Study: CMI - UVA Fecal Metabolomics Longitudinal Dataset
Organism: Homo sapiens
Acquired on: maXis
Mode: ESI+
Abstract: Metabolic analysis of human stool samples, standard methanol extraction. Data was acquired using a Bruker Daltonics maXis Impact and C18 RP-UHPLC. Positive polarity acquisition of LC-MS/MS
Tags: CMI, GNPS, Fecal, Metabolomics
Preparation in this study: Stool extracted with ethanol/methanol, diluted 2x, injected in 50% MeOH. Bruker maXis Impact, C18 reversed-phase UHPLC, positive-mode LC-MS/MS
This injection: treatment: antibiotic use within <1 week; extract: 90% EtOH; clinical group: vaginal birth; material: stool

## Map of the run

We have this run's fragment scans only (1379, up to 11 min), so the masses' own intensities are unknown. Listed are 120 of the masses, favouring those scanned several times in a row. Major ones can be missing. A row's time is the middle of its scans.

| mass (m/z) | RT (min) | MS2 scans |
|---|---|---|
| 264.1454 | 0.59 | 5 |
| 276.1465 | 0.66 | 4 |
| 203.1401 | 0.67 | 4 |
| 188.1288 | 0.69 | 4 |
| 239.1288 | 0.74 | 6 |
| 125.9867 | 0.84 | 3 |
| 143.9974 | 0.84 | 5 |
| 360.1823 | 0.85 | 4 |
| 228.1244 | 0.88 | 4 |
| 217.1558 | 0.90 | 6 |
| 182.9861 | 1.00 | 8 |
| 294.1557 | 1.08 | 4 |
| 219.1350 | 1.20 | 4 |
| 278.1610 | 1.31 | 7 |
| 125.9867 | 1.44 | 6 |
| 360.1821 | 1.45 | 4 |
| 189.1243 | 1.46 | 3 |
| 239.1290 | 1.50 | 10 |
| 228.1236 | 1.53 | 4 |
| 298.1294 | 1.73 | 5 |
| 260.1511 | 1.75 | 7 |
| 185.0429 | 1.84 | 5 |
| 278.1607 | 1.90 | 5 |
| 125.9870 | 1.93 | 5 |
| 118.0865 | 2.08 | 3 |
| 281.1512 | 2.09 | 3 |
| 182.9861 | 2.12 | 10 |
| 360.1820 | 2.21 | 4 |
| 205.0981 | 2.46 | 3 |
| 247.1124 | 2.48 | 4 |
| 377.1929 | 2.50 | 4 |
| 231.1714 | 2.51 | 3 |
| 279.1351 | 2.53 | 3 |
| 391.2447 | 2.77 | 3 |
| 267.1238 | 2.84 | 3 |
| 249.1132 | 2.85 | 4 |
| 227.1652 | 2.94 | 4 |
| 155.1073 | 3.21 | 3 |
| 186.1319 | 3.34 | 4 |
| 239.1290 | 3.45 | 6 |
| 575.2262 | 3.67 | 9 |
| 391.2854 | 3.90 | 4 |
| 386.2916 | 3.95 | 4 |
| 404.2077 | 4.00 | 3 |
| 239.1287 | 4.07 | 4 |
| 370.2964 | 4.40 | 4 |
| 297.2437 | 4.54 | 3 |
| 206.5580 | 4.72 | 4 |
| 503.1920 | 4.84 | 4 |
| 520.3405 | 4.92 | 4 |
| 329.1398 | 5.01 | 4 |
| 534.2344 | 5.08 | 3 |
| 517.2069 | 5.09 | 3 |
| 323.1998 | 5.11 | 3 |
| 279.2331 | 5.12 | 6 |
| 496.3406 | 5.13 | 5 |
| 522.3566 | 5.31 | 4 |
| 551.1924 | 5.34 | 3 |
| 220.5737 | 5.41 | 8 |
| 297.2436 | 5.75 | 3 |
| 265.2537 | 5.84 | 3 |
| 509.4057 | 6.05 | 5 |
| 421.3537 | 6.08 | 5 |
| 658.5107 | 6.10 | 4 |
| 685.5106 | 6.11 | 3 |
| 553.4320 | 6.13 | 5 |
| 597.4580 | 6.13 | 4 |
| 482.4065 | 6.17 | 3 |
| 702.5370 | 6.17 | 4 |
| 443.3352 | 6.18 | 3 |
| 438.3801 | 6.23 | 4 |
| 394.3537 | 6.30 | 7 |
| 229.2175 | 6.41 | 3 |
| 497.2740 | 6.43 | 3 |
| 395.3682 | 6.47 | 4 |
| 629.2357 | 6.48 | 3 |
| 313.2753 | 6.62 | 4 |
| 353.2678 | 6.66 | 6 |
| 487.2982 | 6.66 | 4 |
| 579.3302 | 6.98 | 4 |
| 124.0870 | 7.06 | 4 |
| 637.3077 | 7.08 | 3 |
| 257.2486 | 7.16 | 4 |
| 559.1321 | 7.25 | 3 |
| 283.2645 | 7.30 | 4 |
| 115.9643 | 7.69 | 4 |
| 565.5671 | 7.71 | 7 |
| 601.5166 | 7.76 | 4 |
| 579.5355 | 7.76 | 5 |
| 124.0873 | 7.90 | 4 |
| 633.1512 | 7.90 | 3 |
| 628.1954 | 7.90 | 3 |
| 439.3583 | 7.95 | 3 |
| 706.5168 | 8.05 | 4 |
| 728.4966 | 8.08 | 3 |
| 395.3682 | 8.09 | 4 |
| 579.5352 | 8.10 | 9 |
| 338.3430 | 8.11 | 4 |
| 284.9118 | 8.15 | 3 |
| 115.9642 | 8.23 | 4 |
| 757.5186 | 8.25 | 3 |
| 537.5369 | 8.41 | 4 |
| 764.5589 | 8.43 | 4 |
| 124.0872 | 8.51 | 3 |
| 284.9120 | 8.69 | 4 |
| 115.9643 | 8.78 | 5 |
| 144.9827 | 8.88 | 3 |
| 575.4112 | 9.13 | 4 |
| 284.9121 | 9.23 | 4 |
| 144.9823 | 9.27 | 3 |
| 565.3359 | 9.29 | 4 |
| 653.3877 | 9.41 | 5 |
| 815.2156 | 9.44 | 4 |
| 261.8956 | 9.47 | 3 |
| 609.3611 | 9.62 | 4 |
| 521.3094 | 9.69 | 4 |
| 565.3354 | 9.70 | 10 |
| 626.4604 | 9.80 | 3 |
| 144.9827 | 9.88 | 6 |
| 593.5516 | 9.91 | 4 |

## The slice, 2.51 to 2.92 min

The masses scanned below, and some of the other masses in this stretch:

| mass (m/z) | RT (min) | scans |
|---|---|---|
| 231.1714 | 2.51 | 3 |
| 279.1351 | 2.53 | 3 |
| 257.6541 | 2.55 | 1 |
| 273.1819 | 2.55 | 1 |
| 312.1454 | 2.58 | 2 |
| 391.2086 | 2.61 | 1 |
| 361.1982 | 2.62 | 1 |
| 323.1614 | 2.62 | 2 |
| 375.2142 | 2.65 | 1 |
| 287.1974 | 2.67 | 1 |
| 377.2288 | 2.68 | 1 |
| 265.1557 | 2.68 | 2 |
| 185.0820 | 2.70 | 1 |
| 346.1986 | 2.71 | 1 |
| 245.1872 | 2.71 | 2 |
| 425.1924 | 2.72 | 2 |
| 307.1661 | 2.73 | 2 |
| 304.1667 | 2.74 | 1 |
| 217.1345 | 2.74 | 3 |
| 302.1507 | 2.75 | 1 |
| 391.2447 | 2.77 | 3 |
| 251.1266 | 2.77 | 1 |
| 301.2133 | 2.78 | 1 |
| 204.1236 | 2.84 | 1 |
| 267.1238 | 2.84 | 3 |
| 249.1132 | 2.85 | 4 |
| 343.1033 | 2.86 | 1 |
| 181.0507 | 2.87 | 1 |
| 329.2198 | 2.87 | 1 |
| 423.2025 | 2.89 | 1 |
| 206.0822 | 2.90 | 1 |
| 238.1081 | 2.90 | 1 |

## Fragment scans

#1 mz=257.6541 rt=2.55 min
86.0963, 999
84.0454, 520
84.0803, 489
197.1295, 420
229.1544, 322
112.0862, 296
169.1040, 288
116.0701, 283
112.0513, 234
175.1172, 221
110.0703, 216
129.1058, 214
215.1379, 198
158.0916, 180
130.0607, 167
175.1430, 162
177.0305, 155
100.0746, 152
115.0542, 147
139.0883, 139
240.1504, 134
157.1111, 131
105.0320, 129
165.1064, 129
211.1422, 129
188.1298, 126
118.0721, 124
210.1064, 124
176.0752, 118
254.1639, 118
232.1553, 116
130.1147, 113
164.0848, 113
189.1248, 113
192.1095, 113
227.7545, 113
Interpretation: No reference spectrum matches. No formula scored well.

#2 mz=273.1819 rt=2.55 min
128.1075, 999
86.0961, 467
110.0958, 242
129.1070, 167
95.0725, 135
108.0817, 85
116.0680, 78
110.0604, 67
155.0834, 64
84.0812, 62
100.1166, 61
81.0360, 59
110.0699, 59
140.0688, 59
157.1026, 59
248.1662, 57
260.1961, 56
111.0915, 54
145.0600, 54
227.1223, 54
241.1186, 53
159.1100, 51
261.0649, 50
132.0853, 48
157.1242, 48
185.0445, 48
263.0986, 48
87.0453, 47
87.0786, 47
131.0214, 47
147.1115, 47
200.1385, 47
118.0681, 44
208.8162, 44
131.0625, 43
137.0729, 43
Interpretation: Likely formula C13H24N2O4 ([M+H]+, ion C13H25N2O4+).
Annotated peaks: 84.0812: C5H10N+ (loss of C8H15NO4); 86.0961: C5H12N+ (loss of C8H13NO4); 87.0453: C4H7O2+ (loss of C9H18N2O2); 108.0817: C7H10N+ (loss of C6H15NO4); 110.0604: C6H8NO+ (loss of C7H17NO3); 110.0958: C7H12N+ (loss of C6H13NO4); 111.0915: C6H11N2+ (loss of C7H14O4); 128.1075: C7H14NO+ (loss of C6H11NO3); 145.0600: C5H9N2O3+ (loss of C8H16O); 157.1026: C12H13+

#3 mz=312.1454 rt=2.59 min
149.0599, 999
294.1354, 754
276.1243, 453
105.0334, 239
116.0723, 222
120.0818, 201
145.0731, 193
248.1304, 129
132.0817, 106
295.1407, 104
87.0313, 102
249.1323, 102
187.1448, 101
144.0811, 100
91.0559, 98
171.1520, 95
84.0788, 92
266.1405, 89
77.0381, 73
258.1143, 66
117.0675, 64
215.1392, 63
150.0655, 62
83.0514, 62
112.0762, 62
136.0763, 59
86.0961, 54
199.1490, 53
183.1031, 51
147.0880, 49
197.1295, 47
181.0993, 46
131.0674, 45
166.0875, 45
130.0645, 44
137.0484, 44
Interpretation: Likely formula C15H21NO6 ([M+H]+, ion C15H22NO6+).
Annotated peaks: 77.0381: C6H5+; 86.0961: C5H12N+; 105.0334: C7H5O+; 112.0762: C6H10NO+; 120.0818: C8H10N+ (loss of C7H12O6); 130.0645: C9H8N+ (loss of C6H14O6); 132.0817: C9H10N+ (loss of C6H12O6); 136.0763: C8H10NO+ (loss of C7H12O5); 144.0811: C10H10N+ (loss of C5H12O6); 149.0599: C9H9O2+ (loss of C6H13NO4); 166.0875: C9H12NO2+ (loss of C6H10O4); 183.1031: C10H15O3+ (loss of C5H7NO3); 248.1304: C14H18NO3+ (loss of CH2O2 + H2O); 258.1143: C15H16NO3+ (loss of 3 H2O); 266.1405: C14H20NO4+ (loss of CH2O2); 276.1243: C15H18NO4+ (loss of 2 H2O); 294.1354: C15H20NO5+ (loss of H2O)

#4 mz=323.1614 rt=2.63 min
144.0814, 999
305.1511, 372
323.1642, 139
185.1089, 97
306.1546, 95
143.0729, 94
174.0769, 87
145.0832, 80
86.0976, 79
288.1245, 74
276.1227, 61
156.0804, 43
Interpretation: Likely formula C16H22N2O5 ([M+H]+, ion C16H23N2O5+).
Ranked candidates for C16H22N2O5 [M+H]+: OCC1OC(O)C(NCCc2c[nH]c3ccccc23)C(O)C1O (in silico): 0.12; NCCc1cn(C2OC(CO)C(O)C(O)C2O)c2ccccc12: 0.06; OCC1OC(NCCc2c[nH]c3ccccc23)C(O)C(O)C1O (in silico): 0.04; none of these: 0.78
Annotated peaks: 86.0976: C5H12N+; 144.0814: C10H10N+ (loss of C6H13NO5); 156.0804: C11H10N+ (loss of C5H13NO5); 174.0769: C7H12NO4+ (loss of C9H11NO); 185.1089: C12H13N2+ (loss of C4H10O5); 276.1227: C15H18NO4+ (loss of CH5NO); 288.1245: C16H18NO4+ (loss of H2O + NH3); 305.1511: C16H21N2O4+ (loss of H2O); 323.1642: C16H23N2O5+ (precursor)

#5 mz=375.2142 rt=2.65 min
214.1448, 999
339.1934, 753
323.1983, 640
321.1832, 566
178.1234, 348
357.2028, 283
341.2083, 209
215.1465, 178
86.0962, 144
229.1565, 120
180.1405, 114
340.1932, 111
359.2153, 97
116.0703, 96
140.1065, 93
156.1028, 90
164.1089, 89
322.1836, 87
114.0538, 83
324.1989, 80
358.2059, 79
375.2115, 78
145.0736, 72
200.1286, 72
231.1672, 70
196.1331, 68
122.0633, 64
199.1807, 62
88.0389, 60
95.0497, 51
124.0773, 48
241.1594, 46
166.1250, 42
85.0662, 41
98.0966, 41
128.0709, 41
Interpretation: Composition C17H31N2O7+; not identified further. May be an in-source fragment.
Annotated peaks: 86.0962: C5H12N+; 88.0389: C3H6NO2+; 95.0497: C6H7O+; 98.0966: C6H12N+; 116.0703: C5H10NO2+; 128.0709: C6H10NO2+; 140.1065: C8H14NO+; 156.1028: C8H14NO2+; 178.1234: C11H16NO+ (loss of C6H15NO6); 196.1331: C11H18NO2+ (loss of C6H13NO5); 199.1807: C11H23N2O+ (loss of C6H8O6); 200.1286: C10H18NO3+ (loss of C7H13NO4); 214.1448: C11H20NO3+ (loss of C6H11NO4); 229.1565: C11H21N2O3+ (loss of C6H10O4); 321.1832: C17H25N2O4+ (loss of 3 H2O); 339.1934: C17H27N2O5+ (loss of 2 H2O); 357.2028: C17H29N2O6+ (loss of H2O); 375.2115: C17H31N2O7+ (precursor)

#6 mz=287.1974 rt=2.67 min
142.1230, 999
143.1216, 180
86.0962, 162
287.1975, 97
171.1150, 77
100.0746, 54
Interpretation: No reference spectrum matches. Candidate ion formulas, none certain: C14H27N2O4+ 0.33. Low-mass fragments fit 86.0962 C5H12N+. Commonly read as 86.0962 (leucine or isoleucine immonium), though other structures fit.

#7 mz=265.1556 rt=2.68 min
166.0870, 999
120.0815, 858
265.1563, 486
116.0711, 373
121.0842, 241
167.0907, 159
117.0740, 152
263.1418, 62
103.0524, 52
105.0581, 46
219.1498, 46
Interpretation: Likely formula C14H20N2O3 ([M+H]+, ion C14H21N2O3+).
Annotated peaks: 116.0711: C5H10NO2+ (loss of C9H11NO); 120.0815: C8H10N+ (loss of C6H11NO3); 166.0870: C9H12NO2+ (loss of C5H9NO); 219.1498: C13H19N2O+ (loss of CH2O2); 265.1563: C14H21N2O3+ (precursor)

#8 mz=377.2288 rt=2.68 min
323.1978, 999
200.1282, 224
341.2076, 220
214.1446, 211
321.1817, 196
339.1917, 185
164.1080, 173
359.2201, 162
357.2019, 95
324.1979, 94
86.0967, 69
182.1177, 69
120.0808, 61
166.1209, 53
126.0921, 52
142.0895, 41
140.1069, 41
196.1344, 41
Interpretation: Likely formula C17H32N2O7 ([M+H]+, ion C17H33N2O7+).
Annotated peaks: 86.0967: C5H12N+; 120.0808: C8H10N+; 126.0921: C7H12NO+; 140.1069: C8H14NO+; 164.1080: C10H14NO+; 182.1177: C10H16NO2+ (loss of C7H17NO5); 196.1344: C11H18NO2+ (loss of C6H15NO5); 200.1282: C10H18NO3+ (loss of C7H15NO4); 214.1446: C11H20NO3+ (loss of C6H13NO4); 323.1978: C17H27N2O4+ (loss of 3 H2O); 341.2076: C17H29N2O5+ (loss of 2 H2O); 359.2201: C17H31N2O6+ (loss of H2O)

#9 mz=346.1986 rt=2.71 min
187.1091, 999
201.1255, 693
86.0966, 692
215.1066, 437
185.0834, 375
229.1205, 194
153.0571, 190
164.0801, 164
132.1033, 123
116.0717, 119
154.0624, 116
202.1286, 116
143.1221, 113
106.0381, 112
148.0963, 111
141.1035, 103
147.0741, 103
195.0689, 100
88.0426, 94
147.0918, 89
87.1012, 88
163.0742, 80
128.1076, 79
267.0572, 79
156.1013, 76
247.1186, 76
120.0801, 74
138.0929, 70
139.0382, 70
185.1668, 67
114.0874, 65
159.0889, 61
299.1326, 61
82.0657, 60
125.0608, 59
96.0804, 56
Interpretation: Best ion formula, uncertain: C15H28N3O6+. This spectrum alone may not be enough to confirm it.
Annotated peaks: 82.0657: C5H8N+; 86.0966: C5H12N+; 96.0804: C6H10N+; 116.0717: C5H10NO2+; 120.0801: C8H10N+; 125.0608: C7H9O2+; 128.1076: C7H14NO+; 132.1033: C6H14NO2+; 141.1035: C7H13N2O+; 147.0918: C9H11N2+; 148.0963: C6H14NO3+ (loss of C9H14N2O3); 153.0571: C11H7N+•; 154.0624: C6H8N3O2+ (loss of C9H20O4); 156.1013: C8H14NO2+ (loss of C7H14N2O4); 185.0834: C12H11NO+•; 187.1091: C8H15N2O3+ (loss of C7H13NO3); 201.1255: C12H15N3+•; 215.1066: C14H15O2+; 229.1205: C10H17N2O4+ (loss of C5H11NO2); 247.1186: C11H19O6+ (loss of C4H9N3)

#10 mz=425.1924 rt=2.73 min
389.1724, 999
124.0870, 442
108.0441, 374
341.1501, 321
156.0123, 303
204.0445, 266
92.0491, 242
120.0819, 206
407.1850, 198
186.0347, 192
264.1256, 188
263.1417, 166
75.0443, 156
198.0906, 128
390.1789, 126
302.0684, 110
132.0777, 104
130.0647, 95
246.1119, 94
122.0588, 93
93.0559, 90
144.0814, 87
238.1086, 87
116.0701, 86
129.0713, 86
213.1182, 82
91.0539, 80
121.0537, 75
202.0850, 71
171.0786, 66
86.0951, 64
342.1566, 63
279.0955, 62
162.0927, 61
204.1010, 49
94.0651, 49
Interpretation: Likely formula C20H28N2O8 ([M+H]+, ion C20H29N2O8+).
Ranked candidates for C20H28N2O8 [M+H]+: O=C(CNC(Cc1ccccc1)C(=O)N1CCCC1C(=O)O)C(O)C(O)C(O)CO (in silico): 0.11; O=C(O)C1CCCN1C(=O)C(Cc1ccccc1)NCC1(O)OC(CO)C(O)C1O (in silico): 0.04; none of these: 0.85
Annotated peaks: 75.0443: C3H7O2+; 91.0539: C7H7+; 92.0491: C6H6N+; 93.0559: C3H9O3+; 94.0651: C6H8N+; 108.0441: C6H6NO+; 116.0701: C5H10NO2+; 120.0819: C8H10N+; 129.0713: C10H9+; 130.0647: C9H8N+; 144.0814: C10H10N+; 162.0927: C10H12NO+; 198.0906: C13H12NO+; 204.1010: C12H14NO2+; 238.1086: C12H16NO4+ (loss of C8H13NO4); 246.1119: C14H16NO3+ (loss of C6H13NO5); 341.1501: C19H21N2O4+; 342.1566: C16H24NO7+ (loss of C4H5NO); 389.1724: C20H25N2O6+ (loss of 2 H2O); 390.1789: C20H26N2O6+•; 407.1850: C20H27N2O7+ (loss of H2O)

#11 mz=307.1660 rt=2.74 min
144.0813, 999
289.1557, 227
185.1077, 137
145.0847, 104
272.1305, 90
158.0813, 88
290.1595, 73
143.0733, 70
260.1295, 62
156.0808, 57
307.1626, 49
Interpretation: Likely formula C16H22N2O4 ([M+H]+, ion C16H23N2O4+).
Annotated peaks: 144.0813: C10H10N+ (loss of C6H13NO4); 156.0808: C11H10N+ (loss of C5H13NO4); 158.0813: C7H12NO3+ (loss of C9H11NO); 185.1077: C12H13N2+ (loss of C4H10O4); 260.1295: C15H18NO3+ (loss of CH5NO); 272.1305: C16H18NO3+ (loss of H2O + NH3); 289.1557: C16H21N2O3+ (loss of H2O); 307.1626: C16H23N2O4+ (precursor)

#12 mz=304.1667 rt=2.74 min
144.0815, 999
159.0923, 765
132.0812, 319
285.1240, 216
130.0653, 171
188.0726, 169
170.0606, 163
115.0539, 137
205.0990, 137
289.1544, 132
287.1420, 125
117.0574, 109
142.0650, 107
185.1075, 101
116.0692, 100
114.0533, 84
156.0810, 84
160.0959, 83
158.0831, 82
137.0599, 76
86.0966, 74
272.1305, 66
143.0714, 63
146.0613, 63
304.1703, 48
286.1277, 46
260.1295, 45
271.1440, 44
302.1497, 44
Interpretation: Tentatively tryptophylvaline, CC(C)C(NC(=O)C(N)Cc1c[nH]c2ccccc12)C(=O)O or a related isomer (C16H21N3O3, [M+H]+). Class: Carboxylic acids and derivatives.
Annotated peaks: 86.0966: C5H12N+; 115.0539: C9H7+ (loss of C7H15N3O3); 117.0574: C8H7N+•; 130.0653: C9H8N+ (loss of C7H14N2O3); 132.0812: C9H10N+ (loss of C7H12N2O3); 137.0599: C8H9O2+ (loss of C8H13N3O); 142.0650: C10H8N+ (loss of C6H14N2O3); 143.0714: C7H11O3+ (loss of C9H11N3); 144.0815: C10H10N+ (loss of C6H12N2O3); 146.0613: C9H8NO+ (loss of C7H14N2O2); 156.0810: C11H10N+ (loss of C5H12N2O3); 159.0923: C10H11N2+ (loss of C6H11NO3); 170.0606: C11H8NO+ (loss of C5H14N2O2); 185.1075: C12H13N2+ (loss of C4H9NO3); 205.0990: C11H13N2O2+ (loss of C5H9NO); 260.1295: C15H18NO3+ (loss of CH4N2)

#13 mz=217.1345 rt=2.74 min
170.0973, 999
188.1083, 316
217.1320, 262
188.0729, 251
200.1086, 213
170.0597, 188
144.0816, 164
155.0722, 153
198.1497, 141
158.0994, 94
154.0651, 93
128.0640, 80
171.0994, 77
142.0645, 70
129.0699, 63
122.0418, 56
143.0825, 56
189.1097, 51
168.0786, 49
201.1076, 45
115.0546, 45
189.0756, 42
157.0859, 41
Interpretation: Likely formula C13H16N2O ([M+H]+, ion C13H17N2O+).
Annotated peaks: 115.0546: C9H7+ (loss of C4H10N2O); 129.0699: C10H9+ (loss of C3H8N2O); 142.0645: C10H8N+ (loss of C3H9NO); 144.0816: C10H10N+ (loss of C3H7NO); 154.0651: C11H8N+; 155.0722: C11H9N+•; 170.0973: C12H12N+ (loss of CH5NO); 188.1083: C12H14NO+ (loss of CH3N); 200.1086: C13H14NO+ (loss of NH3); 217.1320: C13H17N2O+ (precursor)

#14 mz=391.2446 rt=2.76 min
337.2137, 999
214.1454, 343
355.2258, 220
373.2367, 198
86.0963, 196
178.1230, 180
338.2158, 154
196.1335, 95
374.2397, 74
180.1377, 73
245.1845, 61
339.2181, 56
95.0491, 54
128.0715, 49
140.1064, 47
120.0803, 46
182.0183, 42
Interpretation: Likely formula C18H34N2O7 ([M+H]+, ion C18H35N2O7+). Class: Carboxylic acids and derivatives.
Annotated peaks: 86.0963: C5H12N+; 95.0491: C6H7O+; 120.0803: C8H10N+; 128.0715: C6H10NO2+; 140.1064: C8H14NO+; 178.1230: C11H16NO+; 180.1377: C11H18NO+; 196.1335: C11H18NO2+ (loss of C7H17NO5); 214.1454: C11H20NO3+ (loss of C7H15NO4); 337.2137: C18H29N2O4+ (loss of 3 H2O); 355.2258: C18H31N2O5+ (loss of 2 H2O); 373.2367: C18H33N2O6+ (loss of H2O)

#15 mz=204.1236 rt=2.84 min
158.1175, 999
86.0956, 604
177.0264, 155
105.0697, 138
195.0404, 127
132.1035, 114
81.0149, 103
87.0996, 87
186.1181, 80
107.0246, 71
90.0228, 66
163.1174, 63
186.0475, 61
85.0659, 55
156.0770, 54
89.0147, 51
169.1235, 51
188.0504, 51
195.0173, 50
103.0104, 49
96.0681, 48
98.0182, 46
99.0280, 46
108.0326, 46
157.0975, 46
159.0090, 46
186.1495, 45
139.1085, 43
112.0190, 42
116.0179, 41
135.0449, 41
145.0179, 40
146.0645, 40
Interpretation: Composition C9H18NO4+; not identified further.
Annotated peaks: 85.0659: C5H9O+ (loss of C4H9NO3); 86.0956: C5H12N+ (loss of C4H6O4); 105.0697: C8H9+; 158.1175: C8H16NO2+ (loss of CH2O2)

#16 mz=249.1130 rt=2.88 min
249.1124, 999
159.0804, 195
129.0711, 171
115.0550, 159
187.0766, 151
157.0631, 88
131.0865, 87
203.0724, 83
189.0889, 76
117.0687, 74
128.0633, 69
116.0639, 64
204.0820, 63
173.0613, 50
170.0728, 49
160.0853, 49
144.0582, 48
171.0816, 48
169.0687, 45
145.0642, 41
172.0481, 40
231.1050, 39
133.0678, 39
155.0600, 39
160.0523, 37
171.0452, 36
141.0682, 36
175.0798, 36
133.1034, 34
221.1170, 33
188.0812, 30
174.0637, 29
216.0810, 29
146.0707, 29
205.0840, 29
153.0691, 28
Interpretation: Composition C14H17O4+; not identified further.
Annotated peaks: 115.0550: C9H7+ (loss of C5H10O4); 128.0633: C10H8+•; 129.0711: C10H9+ (loss of C4H8O4); 131.0865: C10H11+ (loss of C4H6O4); 144.0582: C10H8O+•; 145.0642: C10H9O+ (loss of C4H8O3); 153.0691: C12H9+; 159.0804: C11H11O+ (loss of C3H6O3); 160.0523: C10H8O2+•; 170.0728: C12H10O+•; 171.0452: C11H7O2+; 171.0816: C12H11O+ (loss of C2H6O3); 173.0613: C11H9O2+ (loss of C3H8O2); 187.0766: C12H11O2+ (loss of C2H6O2); 221.1170: C13H17O3+ (loss of CO); 249.1124: C14H17O4+ (precursor)

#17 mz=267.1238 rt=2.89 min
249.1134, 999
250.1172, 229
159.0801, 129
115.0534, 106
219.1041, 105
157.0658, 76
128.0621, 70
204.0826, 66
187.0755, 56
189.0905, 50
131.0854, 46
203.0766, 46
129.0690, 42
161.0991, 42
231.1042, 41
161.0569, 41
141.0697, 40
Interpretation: Likely formula C14H18O5 ([M+H]+, ion C14H19O5+).
Annotated peaks: 115.0534: C9H7+ (loss of C5H12O5); 129.0690: C10H9+ (loss of C4H10O5); 131.0854: C10H11+ (loss of C4H8O5); 141.0697: C11H9+; 157.0658: C11H9O+; 159.0801: C11H11O+ (loss of C3H8O4); 187.0755: C12H11O2+; 189.0905: C12H13O2+ (loss of C2H6O3); 249.1134: C14H17O4+ (loss of H2O)

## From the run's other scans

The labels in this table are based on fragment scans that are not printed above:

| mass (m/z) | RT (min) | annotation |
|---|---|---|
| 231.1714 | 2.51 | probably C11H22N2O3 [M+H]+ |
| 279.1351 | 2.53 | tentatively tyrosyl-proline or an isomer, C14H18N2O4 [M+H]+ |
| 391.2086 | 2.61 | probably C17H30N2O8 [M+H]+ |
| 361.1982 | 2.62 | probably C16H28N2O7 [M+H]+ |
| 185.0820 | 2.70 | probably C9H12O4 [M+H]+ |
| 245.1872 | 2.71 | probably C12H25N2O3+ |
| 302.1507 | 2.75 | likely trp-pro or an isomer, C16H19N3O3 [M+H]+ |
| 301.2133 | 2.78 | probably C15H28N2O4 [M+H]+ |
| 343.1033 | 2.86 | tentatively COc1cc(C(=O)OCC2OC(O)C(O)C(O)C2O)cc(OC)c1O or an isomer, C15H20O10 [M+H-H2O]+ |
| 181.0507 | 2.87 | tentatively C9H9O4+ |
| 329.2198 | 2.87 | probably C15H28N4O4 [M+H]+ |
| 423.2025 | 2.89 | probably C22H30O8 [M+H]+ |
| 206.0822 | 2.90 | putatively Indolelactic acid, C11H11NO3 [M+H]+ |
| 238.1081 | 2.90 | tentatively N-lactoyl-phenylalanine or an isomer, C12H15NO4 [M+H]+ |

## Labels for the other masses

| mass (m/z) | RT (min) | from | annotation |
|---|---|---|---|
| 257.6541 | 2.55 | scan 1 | unknown |
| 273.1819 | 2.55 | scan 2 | probably C13H24N2O4 [M+H]+ |
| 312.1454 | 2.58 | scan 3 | probably C15H21NO6 [M+H]+ |
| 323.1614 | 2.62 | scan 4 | probably C16H22N2O5 [M+H]+ |
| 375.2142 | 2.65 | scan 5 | C17H31N2O7+ |
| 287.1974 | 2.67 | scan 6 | unknown |
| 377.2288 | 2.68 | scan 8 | probably C17H32N2O7 [M+H]+ |
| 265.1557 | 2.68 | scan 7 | probably C14H20N2O3 [M+H]+ |
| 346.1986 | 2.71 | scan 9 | tentatively C15H28N3O6+ |
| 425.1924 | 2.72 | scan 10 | probably C20H28N2O8 [M+H]+ |
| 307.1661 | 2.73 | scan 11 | probably C16H22N2O4 [M+H]+ |
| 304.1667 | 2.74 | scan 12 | tentatively tryptophylvaline or an isomer, C16H21N3O3 [M+H]+ |
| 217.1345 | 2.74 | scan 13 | probably C13H16N2O [M+H]+ |
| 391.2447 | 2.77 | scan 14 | probably C18H34N2O7 [M+H]+ |
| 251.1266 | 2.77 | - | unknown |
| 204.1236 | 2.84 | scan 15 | C9H18NO4+ |
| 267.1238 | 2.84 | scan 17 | probably C14H18O5 [M+H]+ |
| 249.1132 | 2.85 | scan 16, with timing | probably [M+H-H2O]+ of the molecule that gives 267.1238 (C14H18O5) |

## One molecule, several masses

- At 2.84 min, 2 masses probably come from one molecule, C14H18O5: 267.1238 [M+H]+ and 249.1132 [M+H-H2O]+.